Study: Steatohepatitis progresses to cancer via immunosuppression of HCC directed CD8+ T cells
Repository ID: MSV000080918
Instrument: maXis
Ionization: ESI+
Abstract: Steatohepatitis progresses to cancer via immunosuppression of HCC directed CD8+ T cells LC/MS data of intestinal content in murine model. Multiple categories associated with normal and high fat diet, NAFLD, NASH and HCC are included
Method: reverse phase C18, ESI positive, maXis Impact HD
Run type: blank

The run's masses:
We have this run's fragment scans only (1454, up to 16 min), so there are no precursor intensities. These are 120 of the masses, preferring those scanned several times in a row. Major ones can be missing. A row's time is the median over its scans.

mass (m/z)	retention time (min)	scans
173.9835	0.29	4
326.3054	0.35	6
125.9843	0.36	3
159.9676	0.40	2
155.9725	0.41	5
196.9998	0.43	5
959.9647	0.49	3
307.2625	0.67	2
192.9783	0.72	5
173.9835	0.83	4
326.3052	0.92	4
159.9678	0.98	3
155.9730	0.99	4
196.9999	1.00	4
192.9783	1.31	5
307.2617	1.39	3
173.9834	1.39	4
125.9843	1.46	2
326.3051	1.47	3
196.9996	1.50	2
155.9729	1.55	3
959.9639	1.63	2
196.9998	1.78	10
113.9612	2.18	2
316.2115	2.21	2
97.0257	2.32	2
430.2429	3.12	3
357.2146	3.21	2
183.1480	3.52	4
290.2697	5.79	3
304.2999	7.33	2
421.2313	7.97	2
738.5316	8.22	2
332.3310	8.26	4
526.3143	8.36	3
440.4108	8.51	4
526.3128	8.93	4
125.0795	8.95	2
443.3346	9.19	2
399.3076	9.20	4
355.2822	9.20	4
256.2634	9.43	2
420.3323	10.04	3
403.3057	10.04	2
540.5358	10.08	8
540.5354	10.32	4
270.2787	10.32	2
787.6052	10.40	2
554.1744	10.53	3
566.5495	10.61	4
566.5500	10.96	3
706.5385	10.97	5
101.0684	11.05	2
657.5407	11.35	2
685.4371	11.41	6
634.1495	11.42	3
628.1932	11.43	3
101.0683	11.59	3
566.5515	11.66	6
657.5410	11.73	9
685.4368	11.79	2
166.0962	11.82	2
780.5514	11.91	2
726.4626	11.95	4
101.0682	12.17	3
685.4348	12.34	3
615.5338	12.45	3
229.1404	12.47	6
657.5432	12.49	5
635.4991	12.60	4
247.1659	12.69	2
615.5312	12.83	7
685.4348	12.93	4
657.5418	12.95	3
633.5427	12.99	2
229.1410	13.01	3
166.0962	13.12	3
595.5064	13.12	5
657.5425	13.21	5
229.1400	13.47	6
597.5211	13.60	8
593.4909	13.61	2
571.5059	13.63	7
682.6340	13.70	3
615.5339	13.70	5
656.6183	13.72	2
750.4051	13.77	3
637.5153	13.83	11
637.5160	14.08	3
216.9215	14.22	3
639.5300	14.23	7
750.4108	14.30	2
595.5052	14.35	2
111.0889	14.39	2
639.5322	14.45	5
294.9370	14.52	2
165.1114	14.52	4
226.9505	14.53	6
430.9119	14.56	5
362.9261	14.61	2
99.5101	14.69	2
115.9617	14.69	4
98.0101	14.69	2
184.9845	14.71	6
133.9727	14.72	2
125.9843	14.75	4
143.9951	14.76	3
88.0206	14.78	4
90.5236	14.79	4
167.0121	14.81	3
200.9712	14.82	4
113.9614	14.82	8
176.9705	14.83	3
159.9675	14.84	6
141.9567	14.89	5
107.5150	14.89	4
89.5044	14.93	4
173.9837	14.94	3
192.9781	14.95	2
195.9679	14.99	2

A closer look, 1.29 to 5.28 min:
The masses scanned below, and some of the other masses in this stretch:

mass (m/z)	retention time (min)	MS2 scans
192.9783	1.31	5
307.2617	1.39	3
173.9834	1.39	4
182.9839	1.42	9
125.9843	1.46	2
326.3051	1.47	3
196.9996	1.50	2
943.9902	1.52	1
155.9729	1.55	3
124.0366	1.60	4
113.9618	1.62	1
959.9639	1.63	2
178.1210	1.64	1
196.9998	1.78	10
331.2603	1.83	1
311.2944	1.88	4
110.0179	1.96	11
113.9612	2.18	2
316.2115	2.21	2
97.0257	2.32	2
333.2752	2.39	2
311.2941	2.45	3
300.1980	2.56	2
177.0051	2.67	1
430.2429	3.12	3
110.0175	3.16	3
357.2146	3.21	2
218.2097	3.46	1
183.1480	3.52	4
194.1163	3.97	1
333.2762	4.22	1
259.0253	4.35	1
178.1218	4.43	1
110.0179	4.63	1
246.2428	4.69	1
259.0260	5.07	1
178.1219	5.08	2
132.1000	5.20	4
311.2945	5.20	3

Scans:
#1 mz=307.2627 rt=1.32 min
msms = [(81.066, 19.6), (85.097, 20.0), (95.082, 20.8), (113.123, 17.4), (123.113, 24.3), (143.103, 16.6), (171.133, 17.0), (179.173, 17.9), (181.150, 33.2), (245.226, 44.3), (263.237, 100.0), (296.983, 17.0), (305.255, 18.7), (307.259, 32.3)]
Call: Tentative composition C20H35O2+. Much of the strong signal is not assigned to this ion.

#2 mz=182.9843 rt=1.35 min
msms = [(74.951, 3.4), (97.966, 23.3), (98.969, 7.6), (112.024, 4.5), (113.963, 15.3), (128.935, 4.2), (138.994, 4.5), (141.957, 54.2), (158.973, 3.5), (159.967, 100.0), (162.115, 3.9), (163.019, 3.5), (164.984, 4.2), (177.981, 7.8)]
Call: Reads as inorganic or metal-containing ion.

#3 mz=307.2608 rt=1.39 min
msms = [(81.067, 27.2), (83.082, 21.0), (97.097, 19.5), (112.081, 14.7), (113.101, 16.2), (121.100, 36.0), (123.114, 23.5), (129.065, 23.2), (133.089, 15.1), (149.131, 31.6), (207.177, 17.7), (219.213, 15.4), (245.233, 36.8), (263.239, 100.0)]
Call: Tentative composition C20H35O2+. Much of the strong signal is not assigned to this ion.

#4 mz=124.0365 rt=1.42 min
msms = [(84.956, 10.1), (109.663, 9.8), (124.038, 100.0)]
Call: Reads as inorganic or metal-containing ion. This scan alone may not settle the call.

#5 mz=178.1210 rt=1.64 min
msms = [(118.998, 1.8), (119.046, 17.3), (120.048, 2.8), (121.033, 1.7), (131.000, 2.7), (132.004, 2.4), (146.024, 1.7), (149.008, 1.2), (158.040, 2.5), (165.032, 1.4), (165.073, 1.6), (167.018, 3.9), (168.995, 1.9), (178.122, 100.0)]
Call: Tentative composition C11H16NO+. This scan alone may not settle the call.

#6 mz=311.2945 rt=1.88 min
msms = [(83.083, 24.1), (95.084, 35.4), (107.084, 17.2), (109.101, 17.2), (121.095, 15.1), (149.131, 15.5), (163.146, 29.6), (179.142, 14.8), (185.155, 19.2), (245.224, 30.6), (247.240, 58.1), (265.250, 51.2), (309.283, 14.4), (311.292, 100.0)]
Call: C20H39O2+; most likely C20H38O2 as [M+H]+. No structure assigned.

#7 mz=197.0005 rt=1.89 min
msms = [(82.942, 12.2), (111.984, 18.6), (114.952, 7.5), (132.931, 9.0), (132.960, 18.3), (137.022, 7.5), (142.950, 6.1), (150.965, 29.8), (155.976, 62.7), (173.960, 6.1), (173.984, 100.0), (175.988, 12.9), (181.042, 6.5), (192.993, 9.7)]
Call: Reads as inorganic or metal-containing ion.

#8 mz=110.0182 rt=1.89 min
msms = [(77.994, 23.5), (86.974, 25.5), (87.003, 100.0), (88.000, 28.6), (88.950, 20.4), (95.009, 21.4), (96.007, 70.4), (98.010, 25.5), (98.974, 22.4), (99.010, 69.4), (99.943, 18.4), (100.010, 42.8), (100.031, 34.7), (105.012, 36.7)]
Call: Reads as inorganic or metal-containing ion.

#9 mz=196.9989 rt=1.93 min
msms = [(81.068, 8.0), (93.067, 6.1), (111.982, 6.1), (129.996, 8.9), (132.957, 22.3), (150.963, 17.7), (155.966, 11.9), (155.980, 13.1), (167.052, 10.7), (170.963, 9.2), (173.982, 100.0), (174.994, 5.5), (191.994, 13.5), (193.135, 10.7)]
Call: Reads as inorganic or metal-containing ion. This scan alone may not settle the call.

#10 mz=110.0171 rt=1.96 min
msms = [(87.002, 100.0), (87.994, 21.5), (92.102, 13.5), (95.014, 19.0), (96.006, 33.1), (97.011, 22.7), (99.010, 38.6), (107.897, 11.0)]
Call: Probably not a sample metabolite as such: magnesium adduct ion, MgC2H7O2Na+.

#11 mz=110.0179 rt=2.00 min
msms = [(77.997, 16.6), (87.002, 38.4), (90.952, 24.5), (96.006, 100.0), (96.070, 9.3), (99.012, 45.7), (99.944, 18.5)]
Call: Probably not a sample metabolite as such: magnesium adduct ion, MgC2H7O2Na+.

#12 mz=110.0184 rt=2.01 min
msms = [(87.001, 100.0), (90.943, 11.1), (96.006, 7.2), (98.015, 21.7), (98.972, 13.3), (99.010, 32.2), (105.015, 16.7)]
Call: Reads as inorganic or metal-containing ion. This scan alone may not settle the call.

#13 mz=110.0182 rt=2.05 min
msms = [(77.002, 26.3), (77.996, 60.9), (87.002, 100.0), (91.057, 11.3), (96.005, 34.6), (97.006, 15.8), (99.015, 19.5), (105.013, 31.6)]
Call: Reads as inorganic or metal-containing ion.

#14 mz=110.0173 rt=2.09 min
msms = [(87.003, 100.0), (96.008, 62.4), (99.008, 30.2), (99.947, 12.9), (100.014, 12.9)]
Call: Probably not a sample metabolite as such: magnesium adduct ion, MgC2H7O2Na+.

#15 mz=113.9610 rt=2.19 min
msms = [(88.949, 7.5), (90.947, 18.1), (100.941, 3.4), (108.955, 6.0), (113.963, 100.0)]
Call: Reads as inorganic or metal-containing ion. This scan alone may not settle the call.

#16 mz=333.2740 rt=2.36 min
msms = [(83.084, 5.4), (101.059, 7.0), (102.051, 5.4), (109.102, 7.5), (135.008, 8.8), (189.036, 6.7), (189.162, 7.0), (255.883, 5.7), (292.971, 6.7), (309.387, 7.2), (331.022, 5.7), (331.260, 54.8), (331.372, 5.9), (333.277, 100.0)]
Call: Tentative composition C20H38NaO2+. This ion alone may not settle the call.

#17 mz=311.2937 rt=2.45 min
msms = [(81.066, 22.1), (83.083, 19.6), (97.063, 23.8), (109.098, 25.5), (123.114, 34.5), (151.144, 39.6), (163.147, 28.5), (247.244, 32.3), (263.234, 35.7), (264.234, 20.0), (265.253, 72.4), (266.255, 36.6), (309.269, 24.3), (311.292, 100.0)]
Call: The ion is C20H39O2+. Much of the strong signal is not assigned to this ion.

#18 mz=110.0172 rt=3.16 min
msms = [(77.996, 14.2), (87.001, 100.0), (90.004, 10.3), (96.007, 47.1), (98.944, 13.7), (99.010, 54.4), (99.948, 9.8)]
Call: Probably not a sample metabolite as such: magnesium adduct ion, MgC2H7O2Na+.

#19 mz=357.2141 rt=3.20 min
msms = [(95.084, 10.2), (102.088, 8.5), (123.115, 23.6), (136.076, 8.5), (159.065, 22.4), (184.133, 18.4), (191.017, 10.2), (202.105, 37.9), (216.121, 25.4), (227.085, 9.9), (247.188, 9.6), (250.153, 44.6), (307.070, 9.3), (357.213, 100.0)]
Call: Tentative composition C15H33O9+. The call may need more than this one scan.

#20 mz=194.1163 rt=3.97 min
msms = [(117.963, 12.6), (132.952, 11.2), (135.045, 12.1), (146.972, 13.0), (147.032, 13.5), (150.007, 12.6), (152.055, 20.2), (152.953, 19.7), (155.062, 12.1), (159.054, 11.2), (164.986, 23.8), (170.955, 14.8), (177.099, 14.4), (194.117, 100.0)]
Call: Tentative composition C11H16NO2+. This scan alone may not settle the call. Much of the strong signal is not assigned to this ion.

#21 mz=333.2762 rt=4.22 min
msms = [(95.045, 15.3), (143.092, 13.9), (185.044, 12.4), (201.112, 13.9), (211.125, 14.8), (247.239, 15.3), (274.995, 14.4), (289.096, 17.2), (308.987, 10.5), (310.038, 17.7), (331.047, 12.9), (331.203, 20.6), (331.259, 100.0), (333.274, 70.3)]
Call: The ion is C20H38NaO2+. This ion alone may not settle the call.

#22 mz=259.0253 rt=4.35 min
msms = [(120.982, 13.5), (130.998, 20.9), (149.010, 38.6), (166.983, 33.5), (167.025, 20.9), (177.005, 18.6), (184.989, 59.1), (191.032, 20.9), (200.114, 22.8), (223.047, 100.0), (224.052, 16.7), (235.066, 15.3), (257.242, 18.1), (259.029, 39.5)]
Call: Probably not a sample metabolite as such: iron adduct ion, FeC9H15O5+. This scan alone may not settle the call.

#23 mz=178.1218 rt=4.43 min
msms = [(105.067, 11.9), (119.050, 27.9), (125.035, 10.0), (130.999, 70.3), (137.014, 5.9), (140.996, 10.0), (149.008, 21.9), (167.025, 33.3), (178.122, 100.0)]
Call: Tentative composition C11H16NO+. Much of the strong signal is not assigned to this ion.

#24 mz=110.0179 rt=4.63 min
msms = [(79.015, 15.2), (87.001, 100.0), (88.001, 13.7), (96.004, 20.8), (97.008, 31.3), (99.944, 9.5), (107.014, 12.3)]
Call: Probably not a sample metabolite as such: magnesium adduct ion, MgC2H7O2Na+. This scan alone may not settle the call.

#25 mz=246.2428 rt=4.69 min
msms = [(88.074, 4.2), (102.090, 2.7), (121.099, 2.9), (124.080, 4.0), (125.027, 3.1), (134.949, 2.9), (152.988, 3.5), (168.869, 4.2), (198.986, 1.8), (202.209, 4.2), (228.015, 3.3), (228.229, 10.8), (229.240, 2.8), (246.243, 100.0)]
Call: Tentative composition C14H32NO2+. This scan alone may not settle the call.

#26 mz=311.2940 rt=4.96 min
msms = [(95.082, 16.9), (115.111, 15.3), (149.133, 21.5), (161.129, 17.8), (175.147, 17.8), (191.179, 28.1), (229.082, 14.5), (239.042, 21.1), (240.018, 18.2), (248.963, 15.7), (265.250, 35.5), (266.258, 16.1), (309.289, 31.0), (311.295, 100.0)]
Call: Tentative composition C20H39O2+. Much of the strong signal is not assigned to this ion.

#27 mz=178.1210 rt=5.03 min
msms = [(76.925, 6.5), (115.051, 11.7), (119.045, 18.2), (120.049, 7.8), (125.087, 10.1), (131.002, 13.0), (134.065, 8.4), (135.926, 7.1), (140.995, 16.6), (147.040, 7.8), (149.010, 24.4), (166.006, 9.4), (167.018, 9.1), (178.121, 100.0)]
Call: Tentative composition C11H16NO+. This scan alone may not settle the call.

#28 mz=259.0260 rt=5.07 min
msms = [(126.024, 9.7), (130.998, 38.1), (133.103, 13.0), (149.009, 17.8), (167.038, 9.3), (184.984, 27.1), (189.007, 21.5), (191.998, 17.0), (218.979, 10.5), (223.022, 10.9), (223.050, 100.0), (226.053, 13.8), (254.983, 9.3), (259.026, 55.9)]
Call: Tentative composition C8H9Cl2N6+.
Fragment ions: m/z 259.026 precursor; m/z 223.050 C8H8ClN6+

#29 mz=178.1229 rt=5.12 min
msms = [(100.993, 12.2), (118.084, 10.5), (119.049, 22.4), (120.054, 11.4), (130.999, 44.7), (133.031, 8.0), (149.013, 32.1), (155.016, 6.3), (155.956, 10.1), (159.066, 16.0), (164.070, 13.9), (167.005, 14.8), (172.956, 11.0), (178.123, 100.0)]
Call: Tentative composition C11H16NO+. This scan alone may not settle the call. Much of the strong signal is not assigned to this ion.

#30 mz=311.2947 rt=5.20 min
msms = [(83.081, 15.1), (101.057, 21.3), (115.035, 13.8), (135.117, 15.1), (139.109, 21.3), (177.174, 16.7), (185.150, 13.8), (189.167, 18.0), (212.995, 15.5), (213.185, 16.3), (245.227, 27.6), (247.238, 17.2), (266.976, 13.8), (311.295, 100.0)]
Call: Tentative composition C20H39O2+. Much of the strong signal is not assigned to this ion.

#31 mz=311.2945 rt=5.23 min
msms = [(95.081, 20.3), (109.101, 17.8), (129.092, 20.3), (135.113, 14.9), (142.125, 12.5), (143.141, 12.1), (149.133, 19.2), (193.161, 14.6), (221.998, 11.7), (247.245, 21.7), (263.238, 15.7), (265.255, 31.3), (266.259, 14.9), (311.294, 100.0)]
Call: A weak lead: FA 18:1 ethyl ester, C20H38O2, [M+H]+.

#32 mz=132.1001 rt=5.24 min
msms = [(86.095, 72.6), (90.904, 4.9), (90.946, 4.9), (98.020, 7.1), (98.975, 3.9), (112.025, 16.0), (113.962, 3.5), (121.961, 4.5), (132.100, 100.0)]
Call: Losses from the precursor: CH2O2 to 86.095. No formula scored well. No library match.

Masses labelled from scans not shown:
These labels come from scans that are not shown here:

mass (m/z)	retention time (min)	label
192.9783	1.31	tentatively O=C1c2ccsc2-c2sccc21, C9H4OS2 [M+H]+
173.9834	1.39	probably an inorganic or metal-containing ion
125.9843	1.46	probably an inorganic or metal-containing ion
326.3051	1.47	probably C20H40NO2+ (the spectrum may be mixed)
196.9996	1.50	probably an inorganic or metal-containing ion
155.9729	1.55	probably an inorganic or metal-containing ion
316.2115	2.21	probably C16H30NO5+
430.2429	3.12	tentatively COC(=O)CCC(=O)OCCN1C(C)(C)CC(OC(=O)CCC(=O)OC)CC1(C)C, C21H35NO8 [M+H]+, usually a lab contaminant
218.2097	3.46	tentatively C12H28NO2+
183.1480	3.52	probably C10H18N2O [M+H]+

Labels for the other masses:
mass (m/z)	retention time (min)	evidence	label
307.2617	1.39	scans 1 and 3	tentatively C20H35O2+ (the spectrum may be mixed)
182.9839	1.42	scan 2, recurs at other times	probably an inorganic or metal-containing ion (perhaps background, or a peak's tail)
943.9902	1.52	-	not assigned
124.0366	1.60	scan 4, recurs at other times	probably an inorganic or metal-containing ion (perhaps background, or a peak's tail)
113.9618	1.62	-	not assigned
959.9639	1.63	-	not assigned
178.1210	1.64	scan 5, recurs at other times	tentatively C11H16NO+ (perhaps background, or a peak's tail)
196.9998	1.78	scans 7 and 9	probably an inorganic or metal-containing ion
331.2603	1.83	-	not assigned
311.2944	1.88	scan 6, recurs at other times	probably C20H38O2 [M+H]+ (perhaps background, or a peak's tail)
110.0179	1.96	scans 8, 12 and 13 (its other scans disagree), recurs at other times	probably an inorganic or metal-containing ion (perhaps background, or a peak's tail)
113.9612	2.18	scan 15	probably an inorganic or metal-containing ion
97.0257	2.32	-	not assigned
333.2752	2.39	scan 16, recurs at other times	tentatively C20H38NaO2+ (perhaps background, or a peak's tail)
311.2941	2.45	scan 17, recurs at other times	probably C20H39O2+ (the spectrum may be mixed) (perhaps background, or a peak's tail)
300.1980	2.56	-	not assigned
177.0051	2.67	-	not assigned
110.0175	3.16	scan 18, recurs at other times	probably a magnesium adduct ion (perhaps background, or a peak's tail)
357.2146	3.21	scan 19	tentatively C15H33O9+
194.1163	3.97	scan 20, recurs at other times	tentatively C11H16NO2+ (the spectrum may be mixed) (perhaps background, or a peak's tail)
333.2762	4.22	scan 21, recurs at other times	probably C20H38NaO2+ (perhaps background, or a peak's tail)
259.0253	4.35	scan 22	probably an iron adduct ion
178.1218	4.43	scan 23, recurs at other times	tentatively C11H16NO+ (the spectrum may be mixed) (perhaps background, or a peak's tail)
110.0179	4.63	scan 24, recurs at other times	probably a magnesium adduct ion (perhaps background, or a peak's tail)
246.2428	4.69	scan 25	tentatively C14H32NO2+
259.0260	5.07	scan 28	tentatively C8H9Cl2N6+
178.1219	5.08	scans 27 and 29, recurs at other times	tentatively C11H16NO+ (perhaps background, or a peak's tail)
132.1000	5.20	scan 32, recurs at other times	not assigned (perhaps background, or a peak's tail)
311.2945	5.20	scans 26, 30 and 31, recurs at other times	tentatively FA 18:1 ethyl ester, C20H38O2 [M+H]+ (perhaps background, or a peak's tail)